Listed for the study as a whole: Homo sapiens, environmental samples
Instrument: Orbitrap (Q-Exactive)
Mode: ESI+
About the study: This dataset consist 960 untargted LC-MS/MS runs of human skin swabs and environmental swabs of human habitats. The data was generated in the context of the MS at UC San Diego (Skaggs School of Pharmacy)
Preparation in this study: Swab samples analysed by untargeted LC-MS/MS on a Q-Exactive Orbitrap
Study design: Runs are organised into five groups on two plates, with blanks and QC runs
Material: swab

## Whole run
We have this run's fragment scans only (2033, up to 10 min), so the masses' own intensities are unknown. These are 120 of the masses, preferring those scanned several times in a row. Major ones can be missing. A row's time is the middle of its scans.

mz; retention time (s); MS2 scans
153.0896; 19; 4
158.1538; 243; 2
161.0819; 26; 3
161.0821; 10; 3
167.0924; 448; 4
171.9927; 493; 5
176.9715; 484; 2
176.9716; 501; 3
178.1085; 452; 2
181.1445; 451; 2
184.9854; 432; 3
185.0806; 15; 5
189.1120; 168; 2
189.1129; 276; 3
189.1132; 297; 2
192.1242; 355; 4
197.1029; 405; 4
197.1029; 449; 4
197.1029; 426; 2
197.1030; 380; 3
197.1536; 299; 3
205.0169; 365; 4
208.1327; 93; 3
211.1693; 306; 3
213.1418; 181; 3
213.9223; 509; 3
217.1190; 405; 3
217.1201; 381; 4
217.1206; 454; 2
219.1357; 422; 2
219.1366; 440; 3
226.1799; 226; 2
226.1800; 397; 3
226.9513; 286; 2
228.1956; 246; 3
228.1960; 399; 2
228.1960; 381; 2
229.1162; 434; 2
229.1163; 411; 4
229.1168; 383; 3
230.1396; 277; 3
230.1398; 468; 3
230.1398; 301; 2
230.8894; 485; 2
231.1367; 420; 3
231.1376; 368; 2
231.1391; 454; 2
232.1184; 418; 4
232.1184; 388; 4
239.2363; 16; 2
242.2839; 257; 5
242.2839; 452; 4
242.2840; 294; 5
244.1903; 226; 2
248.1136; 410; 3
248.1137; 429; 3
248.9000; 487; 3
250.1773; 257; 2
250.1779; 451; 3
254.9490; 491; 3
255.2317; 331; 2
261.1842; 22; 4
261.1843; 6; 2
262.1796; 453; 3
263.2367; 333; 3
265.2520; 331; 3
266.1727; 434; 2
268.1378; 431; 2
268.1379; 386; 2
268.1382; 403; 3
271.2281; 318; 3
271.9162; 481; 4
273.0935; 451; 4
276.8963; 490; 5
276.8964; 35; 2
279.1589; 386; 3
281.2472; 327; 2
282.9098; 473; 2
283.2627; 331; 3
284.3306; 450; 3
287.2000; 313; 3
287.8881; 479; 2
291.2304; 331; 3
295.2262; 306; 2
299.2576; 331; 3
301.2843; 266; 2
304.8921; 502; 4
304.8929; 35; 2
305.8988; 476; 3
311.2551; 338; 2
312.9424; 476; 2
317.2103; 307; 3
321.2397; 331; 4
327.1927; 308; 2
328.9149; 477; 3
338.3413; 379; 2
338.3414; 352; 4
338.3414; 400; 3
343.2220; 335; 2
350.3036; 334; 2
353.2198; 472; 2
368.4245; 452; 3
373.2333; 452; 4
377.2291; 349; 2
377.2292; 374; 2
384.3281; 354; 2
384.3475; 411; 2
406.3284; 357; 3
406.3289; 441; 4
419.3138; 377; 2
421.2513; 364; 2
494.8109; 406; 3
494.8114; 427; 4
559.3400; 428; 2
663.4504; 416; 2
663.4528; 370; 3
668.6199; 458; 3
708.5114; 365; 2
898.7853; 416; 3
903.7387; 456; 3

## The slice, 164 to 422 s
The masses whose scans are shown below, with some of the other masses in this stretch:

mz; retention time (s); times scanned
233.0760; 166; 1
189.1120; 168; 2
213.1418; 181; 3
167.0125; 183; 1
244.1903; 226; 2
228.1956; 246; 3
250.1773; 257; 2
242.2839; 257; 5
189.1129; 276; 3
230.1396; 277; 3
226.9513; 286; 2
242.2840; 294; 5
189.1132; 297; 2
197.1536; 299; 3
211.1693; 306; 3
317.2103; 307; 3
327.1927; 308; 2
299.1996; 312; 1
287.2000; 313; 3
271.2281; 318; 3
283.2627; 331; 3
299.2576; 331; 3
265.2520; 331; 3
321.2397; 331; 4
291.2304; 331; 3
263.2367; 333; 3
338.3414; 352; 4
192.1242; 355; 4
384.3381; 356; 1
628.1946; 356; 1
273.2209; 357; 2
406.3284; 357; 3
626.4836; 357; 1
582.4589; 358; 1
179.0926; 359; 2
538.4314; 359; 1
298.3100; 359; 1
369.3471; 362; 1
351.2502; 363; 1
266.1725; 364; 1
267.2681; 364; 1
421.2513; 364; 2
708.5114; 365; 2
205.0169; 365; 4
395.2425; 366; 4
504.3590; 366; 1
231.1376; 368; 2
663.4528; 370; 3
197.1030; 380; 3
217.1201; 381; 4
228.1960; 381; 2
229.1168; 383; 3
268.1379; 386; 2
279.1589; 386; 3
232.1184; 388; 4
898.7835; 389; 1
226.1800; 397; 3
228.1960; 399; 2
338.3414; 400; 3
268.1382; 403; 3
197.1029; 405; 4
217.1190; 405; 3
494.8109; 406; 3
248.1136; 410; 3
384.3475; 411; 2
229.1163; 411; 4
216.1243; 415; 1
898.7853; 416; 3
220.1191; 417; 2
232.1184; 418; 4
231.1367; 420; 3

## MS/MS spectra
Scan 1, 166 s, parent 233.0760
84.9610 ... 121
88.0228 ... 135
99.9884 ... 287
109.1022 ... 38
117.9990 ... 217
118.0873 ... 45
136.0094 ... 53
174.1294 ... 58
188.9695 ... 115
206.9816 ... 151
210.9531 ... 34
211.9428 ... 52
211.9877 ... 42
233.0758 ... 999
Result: Fragments with one fitting formula: 118.0873 C5H12NO2+.

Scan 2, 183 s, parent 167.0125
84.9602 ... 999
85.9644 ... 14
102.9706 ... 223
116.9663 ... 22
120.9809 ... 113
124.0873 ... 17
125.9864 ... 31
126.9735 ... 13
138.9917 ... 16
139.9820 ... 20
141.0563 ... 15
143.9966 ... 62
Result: Reads as inorganic or metal-containing ion. Estimated probability 0.80.

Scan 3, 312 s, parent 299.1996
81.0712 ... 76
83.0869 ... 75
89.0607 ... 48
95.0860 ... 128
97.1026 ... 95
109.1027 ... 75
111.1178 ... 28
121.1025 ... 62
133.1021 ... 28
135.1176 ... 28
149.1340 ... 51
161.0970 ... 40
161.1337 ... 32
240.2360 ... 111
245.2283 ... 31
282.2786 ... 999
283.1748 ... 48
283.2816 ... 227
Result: Tentative composition C20H27O2+. Some main peaks are unassigned, so the spectrum may be mixed.

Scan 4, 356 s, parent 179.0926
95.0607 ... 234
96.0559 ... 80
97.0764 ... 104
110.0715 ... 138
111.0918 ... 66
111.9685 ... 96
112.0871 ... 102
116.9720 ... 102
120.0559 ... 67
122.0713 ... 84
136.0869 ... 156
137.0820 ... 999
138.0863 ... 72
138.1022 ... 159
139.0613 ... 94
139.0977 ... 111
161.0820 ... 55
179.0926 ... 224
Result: Ion C8H11N4O+, likely [M+H]+ of C8H10N4O; structure open. A better scan would help confirm this. Estimated probability 0.82.
Peak assignments: m/z 95.0607 C5H7N2+; m/z 96.0559 C4H6N3+; m/z 97.0764 C5H9N2+; m/z 110.0715 C5H8N3+; m/z 111.0918 C6H11N2+; m/z 112.0871 C5H10N3+; m/z 120.0559 C6H6N3+; m/z 122.0713 C6H8N3+; m/z 136.0869 C7H10N3+; m/z 137.0820 C6H9N4+; m/z 139.0613 C5H7N4O+; m/z 161.0820 C8H9N4+; m/z 179.0926 precursor

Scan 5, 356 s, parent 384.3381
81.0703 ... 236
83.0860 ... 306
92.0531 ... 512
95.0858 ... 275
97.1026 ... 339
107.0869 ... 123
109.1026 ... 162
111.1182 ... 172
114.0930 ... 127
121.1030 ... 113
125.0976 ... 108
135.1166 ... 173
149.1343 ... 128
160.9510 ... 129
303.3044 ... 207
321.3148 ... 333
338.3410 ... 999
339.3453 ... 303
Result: Fragments with one fitting formula: 95.0858 C7H11+, 83.0860 C6H11+, 81.0703 C6H9+.

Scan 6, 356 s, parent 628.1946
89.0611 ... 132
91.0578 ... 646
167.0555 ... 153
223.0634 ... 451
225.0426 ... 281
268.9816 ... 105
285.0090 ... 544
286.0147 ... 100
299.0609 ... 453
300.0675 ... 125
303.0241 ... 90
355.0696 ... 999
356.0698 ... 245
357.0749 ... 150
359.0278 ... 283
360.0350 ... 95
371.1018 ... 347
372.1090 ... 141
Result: Reads as siloxane background ion. Estimated probability 0.95.

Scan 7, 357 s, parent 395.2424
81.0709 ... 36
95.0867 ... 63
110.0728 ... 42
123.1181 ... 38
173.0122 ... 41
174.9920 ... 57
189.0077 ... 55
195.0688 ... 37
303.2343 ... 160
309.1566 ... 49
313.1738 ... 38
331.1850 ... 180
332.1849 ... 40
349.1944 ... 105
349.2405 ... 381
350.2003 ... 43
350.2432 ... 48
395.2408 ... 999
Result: Fragments with one fitting formula: 123.1181 C9H15+, 95.0867 C7H11+, 81.0709 C6H9+.

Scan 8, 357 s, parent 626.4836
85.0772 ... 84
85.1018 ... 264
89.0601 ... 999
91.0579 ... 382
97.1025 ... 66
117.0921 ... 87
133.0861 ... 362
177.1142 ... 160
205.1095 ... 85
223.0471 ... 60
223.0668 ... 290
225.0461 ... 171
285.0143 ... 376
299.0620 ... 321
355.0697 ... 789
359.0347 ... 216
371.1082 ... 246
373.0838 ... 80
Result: Reads as siloxane background ion. Estimated probability 0.95.

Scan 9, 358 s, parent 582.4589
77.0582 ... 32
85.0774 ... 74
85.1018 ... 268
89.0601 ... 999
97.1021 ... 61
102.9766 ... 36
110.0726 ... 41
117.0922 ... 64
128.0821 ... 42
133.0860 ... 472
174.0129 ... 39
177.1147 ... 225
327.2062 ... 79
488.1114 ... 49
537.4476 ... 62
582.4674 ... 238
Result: [M+NH4]+ of C30H60O9; a weak lead is CCCCCCCCCCCCCCCC(=O)OCCOCCOCCOCCOCCOCCOCCO or something close to it. A better scan would help confirm this. Estimated probability 0.57.
Peak assignments: m/z 85.1018 C6H13+; m/z 89.0601 C4H9O2+; m/z 97.1021 C7H13+; m/z 117.0922 C6H13O2+; m/z 133.0860 C6H13O3+; m/z 582.4674 precursor

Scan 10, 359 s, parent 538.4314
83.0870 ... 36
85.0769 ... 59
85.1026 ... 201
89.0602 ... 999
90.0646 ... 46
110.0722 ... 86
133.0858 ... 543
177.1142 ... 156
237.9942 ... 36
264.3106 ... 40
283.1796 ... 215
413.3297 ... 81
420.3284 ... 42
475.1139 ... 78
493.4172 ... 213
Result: Tentative composition C28H60NO8+. Estimated probability 0.71.
Peak assignments: m/z 85.1026 C6H13+; m/z 283.1796 C15H25NO4+•

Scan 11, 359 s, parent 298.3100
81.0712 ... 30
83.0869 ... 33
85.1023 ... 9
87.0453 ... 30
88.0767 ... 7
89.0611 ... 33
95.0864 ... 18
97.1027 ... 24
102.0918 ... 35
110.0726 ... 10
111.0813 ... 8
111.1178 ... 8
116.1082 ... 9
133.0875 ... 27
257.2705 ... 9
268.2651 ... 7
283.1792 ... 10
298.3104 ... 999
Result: The ion is C19H40NO+. A better scan would help confirm this. Estimated probability 0.97.
Peak assignments: m/z 81.0712 C6H9+; m/z 83.0869 C6H11+; m/z 85.1023 C6H13+; m/z 95.0864 C7H11+; m/z 97.1027 C7H13+; m/z 111.0813 C7H11O+; m/z 111.1178 C8H15+; m/z 268.2651 C17H34NO+; m/z 298.3104 precursor

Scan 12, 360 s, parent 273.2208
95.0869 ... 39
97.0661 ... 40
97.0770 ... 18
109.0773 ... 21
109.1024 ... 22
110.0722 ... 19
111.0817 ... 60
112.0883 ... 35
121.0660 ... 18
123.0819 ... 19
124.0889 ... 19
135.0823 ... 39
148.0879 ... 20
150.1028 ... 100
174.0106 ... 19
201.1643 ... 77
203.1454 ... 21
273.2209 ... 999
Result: Fragments with one fitting formula: 121.0660 C8H9O+, 111.0817 C7H11O+, 109.1024 C8H13+.

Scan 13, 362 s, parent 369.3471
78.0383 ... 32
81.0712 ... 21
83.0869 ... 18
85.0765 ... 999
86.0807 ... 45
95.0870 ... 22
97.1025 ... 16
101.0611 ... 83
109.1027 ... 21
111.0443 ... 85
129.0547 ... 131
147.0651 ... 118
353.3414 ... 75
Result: Tentative composition C22H45N2O2+. Estimated probability 0.62.
Peak assignments: m/z 85.0765 C4H9N2+; m/z 101.0611 C5H9O2+; m/z 111.0443 C6H7O2+
Candidates for C22H44N2O2 [M+H]+, with the chance of each: CCCCCCCCCCCCCCCCCC(=O)NCCCC(N)=O (in silico), p=0.17; other, p=0.83

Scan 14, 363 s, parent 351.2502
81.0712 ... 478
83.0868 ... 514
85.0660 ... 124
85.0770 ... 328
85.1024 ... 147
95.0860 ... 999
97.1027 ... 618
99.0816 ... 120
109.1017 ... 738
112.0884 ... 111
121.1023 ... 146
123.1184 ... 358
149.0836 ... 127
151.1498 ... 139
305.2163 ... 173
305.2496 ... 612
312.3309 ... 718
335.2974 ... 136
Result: Fragments with one fitting formula: 121.1023 C9H13+, 109.1017 C8H13+, 99.0816 C6H11O+, 95.0860 C7H11+, 85.1024 C6H13+, 85.0770 C4H9N2+.

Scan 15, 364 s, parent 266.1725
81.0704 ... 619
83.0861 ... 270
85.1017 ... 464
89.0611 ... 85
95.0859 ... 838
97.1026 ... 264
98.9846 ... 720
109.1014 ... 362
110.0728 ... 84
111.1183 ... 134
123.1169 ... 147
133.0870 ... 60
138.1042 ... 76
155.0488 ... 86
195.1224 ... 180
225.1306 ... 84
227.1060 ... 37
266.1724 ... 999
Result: Fragments with one fitting formula: 133.0870 C6H13O3+, 123.1169 C9H15+, 109.1014 C8H13+, 95.0859 C7H11+, 85.1017 C6H13+, 83.0861 C6H11+, 81.0704 C6H9+.

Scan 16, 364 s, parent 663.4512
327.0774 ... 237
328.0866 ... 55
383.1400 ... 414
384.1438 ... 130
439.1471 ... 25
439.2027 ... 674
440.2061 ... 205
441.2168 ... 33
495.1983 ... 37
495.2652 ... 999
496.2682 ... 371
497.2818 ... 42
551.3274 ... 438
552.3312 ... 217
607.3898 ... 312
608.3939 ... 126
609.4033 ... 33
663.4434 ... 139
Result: The ion is C42H64O4P+. A better scan would help confirm this.

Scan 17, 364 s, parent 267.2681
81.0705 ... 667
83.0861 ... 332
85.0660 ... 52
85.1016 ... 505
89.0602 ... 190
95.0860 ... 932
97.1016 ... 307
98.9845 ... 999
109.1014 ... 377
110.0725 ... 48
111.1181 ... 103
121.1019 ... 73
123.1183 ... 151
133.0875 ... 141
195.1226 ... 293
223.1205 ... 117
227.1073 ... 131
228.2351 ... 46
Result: The ion is C18H35O+. Estimated probability 1.00.
Peak assignments: m/z 81.0705 C6H9+; m/z 83.0861 C6H11+; m/z 85.0660 C5H9O+; m/z 85.1016 C6H13+; m/z 95.0860 C7H11+; m/z 97.1016 C7H13+; m/z 109.1014 C8H13+; m/z 111.1181 C8H15+; m/z 121.1019 C9H13+; m/z 123.1183 C9H15+

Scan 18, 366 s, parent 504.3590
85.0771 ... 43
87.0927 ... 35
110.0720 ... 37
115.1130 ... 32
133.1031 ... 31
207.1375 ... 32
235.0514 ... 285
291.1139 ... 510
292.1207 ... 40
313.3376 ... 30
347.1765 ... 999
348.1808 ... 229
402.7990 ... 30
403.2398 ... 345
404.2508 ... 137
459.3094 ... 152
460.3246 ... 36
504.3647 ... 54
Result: Formula candidates: C32H46N3O2+ 0.13.

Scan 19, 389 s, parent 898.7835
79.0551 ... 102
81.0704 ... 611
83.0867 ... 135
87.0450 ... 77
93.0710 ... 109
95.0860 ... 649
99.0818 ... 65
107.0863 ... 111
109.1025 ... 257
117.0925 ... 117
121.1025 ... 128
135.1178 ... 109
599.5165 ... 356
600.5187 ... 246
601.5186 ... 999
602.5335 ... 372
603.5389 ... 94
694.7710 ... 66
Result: The ion is C57H104NO6+. Estimated probability 0.99. Likely class: Glycerolipids.
Peak assignments: m/z 79.0551 C6H7+; m/z 81.0704 C6H9+; m/z 83.0867 C6H11+; m/z 87.0450 C4H7O2+; m/z 93.0710 C7H9+; m/z 95.0860 C7H11+; m/z 99.0818 C6H11O+; m/z 107.0863 C8H11+; m/z 109.1025 C8H13+; m/z 117.0925 C6H13O2+; m/z 121.1025 C9H13+; m/z 135.1178 C10H15+

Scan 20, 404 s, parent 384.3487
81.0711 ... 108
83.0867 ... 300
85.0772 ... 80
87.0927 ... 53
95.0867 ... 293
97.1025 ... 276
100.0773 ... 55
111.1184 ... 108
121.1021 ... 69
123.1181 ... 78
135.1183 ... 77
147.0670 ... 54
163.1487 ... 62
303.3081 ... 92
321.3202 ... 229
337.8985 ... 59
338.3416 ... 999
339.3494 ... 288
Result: Tentative composition C23H46NO3+. A better scan would help confirm this.

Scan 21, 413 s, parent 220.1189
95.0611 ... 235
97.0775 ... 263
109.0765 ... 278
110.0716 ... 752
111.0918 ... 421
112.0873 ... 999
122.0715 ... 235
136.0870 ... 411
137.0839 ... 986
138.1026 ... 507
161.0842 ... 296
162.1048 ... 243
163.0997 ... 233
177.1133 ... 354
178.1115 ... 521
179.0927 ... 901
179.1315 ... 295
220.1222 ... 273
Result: Tentative composition C10H14N5O+. Estimated probability 0.69.
Peak assignments: m/z 95.0611 C5H7N2+; m/z 97.0775 C5H9N2+; m/z 109.0765 C6H9N2+; m/z 110.0716 C5H8N3+; m/z 111.0918 C6H11N2+; m/z 112.0873 C5H10N3+; m/z 122.0715 C6H8N3+; m/z 136.0870 C7H10N3+; m/z 138.1026 C7H12N3+; m/z 179.0927 C8H11N4O+; m/z 220.1222 precursor

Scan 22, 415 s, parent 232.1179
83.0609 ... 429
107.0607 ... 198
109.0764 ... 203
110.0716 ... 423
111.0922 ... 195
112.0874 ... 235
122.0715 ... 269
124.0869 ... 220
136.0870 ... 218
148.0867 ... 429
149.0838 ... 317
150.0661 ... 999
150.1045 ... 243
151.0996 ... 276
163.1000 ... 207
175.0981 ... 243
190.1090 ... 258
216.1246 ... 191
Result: Neutral losses: C2H2O to 190.1090. Fragments with one fitting formula: 136.0870 C7H10N3+, 124.0869 C6H10N3+, 122.0715 C6H8N3+, 112.0874 C5H10N3+, 111.0922 C6H11N2+, 110.0716 C5H8N3+, 109.0764 C6H9N2+, 107.0607 C6H7N2+, 83.0609 C4H7N2+. Possible markers: 110.0716 (histidine immonium).

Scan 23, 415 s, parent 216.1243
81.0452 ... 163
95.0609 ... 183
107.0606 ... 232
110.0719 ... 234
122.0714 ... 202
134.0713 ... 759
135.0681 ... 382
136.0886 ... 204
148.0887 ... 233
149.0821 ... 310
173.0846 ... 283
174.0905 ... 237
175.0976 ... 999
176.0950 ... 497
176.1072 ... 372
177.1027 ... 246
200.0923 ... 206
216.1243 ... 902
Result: The ion is C11H14N5+. A better scan would help confirm this. Estimated probability 0.98.
Peak assignments: m/z 81.0452 C4H5N2+; m/z 95.0609 C5H7N2+; m/z 107.0606 C6H7N2+; m/z 110.0719 C5H8N3+; m/z 122.0714 C6H8N3+; m/z 134.0713 C7H8N3+; m/z 135.0681 C6H7N4+; m/z 136.0886 C7H10N3+; m/z 148.0887 C8H10N3+; m/z 149.0821 C7H9N4+; m/z 174.0905 C9H10N4+•; m/z 176.1072 C9H12N4+•; m/z 216.1243 precursor

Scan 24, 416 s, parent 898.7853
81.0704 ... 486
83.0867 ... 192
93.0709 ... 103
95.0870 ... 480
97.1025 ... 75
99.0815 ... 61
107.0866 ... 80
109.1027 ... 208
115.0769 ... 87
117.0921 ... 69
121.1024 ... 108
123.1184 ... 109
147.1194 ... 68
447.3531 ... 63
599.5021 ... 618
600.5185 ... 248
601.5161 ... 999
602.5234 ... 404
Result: The ion is C55H105NNaO6+. Another ion of the same compound would help confirm this. Estimated probability 0.98.
Peak assignments: m/z 81.0704 C6H9+; m/z 83.0867 C6H11+; m/z 93.0709 C7H9+; m/z 95.0870 C7H11+; m/z 97.1025 C7H13+; m/z 99.0815 C6H11O+; m/z 107.0866 C8H11+; m/z 109.1027 C8H13+; m/z 115.0769 C6H11O2+; m/z 117.0921 C6H13O2+; m/z 121.1024 C9H13+; m/z 123.1184 C9H15+; m/z 599.5021 C37H68NaO4+

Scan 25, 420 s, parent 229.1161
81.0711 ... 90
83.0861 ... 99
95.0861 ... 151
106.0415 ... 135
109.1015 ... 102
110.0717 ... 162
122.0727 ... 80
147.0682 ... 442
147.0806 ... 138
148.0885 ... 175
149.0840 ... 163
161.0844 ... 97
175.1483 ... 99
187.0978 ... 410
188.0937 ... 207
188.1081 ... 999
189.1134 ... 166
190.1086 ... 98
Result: Fragments with one fitting formula: 110.0717 C5H8N3+. Possible markers: 110.0717 (histidine immonium).

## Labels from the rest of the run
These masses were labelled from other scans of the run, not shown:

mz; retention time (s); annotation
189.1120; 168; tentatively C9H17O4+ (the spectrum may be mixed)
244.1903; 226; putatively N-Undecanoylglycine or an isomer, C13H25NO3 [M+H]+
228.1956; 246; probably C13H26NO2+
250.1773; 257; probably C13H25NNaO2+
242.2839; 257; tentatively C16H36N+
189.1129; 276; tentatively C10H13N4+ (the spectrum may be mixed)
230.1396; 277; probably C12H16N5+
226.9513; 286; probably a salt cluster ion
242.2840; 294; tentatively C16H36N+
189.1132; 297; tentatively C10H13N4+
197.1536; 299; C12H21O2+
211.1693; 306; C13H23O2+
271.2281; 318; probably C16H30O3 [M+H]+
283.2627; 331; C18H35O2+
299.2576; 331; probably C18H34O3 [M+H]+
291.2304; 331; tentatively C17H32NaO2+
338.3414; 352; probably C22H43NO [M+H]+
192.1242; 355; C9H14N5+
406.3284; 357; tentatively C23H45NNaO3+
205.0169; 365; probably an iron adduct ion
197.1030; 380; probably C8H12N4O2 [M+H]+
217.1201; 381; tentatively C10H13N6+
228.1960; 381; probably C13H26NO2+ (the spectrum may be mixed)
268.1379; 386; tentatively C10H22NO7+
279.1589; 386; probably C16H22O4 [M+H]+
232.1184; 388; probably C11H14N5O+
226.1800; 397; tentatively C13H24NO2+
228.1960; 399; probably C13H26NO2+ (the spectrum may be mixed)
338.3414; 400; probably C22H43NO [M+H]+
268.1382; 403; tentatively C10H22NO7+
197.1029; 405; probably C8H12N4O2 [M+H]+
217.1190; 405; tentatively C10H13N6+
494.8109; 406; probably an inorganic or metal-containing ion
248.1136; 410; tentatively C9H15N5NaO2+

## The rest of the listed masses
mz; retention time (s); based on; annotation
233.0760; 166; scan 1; unknown
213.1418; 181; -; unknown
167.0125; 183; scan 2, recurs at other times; probably an inorganic or metal-containing ion (perhaps background, or a peak's tail)
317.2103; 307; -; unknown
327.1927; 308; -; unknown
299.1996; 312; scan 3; tentatively C20H27O2+ (the spectrum may be mixed)
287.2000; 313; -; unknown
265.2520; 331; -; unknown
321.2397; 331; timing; probably [M+Na]+ of the molecule that gives 299.2576 (C18H34O3)
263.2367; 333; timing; probably [M+H-2H2O]+ of the molecule that gives 299.2576 (C18H34O3)
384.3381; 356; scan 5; unknown
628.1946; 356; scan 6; probably a siloxane background ion
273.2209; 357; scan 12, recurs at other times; unknown (perhaps background, or a peak's tail)
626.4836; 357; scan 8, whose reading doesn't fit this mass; unknown
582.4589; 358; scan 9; tentatively CCCCCCCCCCCCCCCC(=O)OCCOCCOCCOCCOCCOCCOCCO or an isomer, C30H60O9 [M+NH4]+, usually a lab contaminant
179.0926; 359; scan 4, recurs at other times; probably C8H10N4O [M+H]+ (perhaps background, or a peak's tail)
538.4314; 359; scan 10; tentatively C28H60NO8+
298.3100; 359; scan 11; probably C19H40NO+
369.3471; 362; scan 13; tentatively C22H45N2O2+
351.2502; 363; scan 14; unknown
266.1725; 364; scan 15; unknown
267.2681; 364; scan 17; C18H35O+
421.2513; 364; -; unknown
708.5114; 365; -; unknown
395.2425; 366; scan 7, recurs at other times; unknown (perhaps background, or a peak's tail)
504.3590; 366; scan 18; unknown
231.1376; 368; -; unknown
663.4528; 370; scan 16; probably C42H64O4P+
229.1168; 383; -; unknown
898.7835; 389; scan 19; C57H104NO6+
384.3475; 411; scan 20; tentatively C23H46NO3+
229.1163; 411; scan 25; unknown
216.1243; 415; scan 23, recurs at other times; probably C11H14N5+ (perhaps background, or a peak's tail)
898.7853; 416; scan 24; probably C55H105NNaO6+
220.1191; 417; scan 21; tentatively C10H14N5O+
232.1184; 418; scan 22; unknown
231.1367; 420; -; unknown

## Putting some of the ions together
- At 331 s, 3 masses probably come from one molecule, C18H34O3: 299.2576 [M+H]+, 321.2397 [M+Na]+ and 263.2367 [M+H-2H2O]+.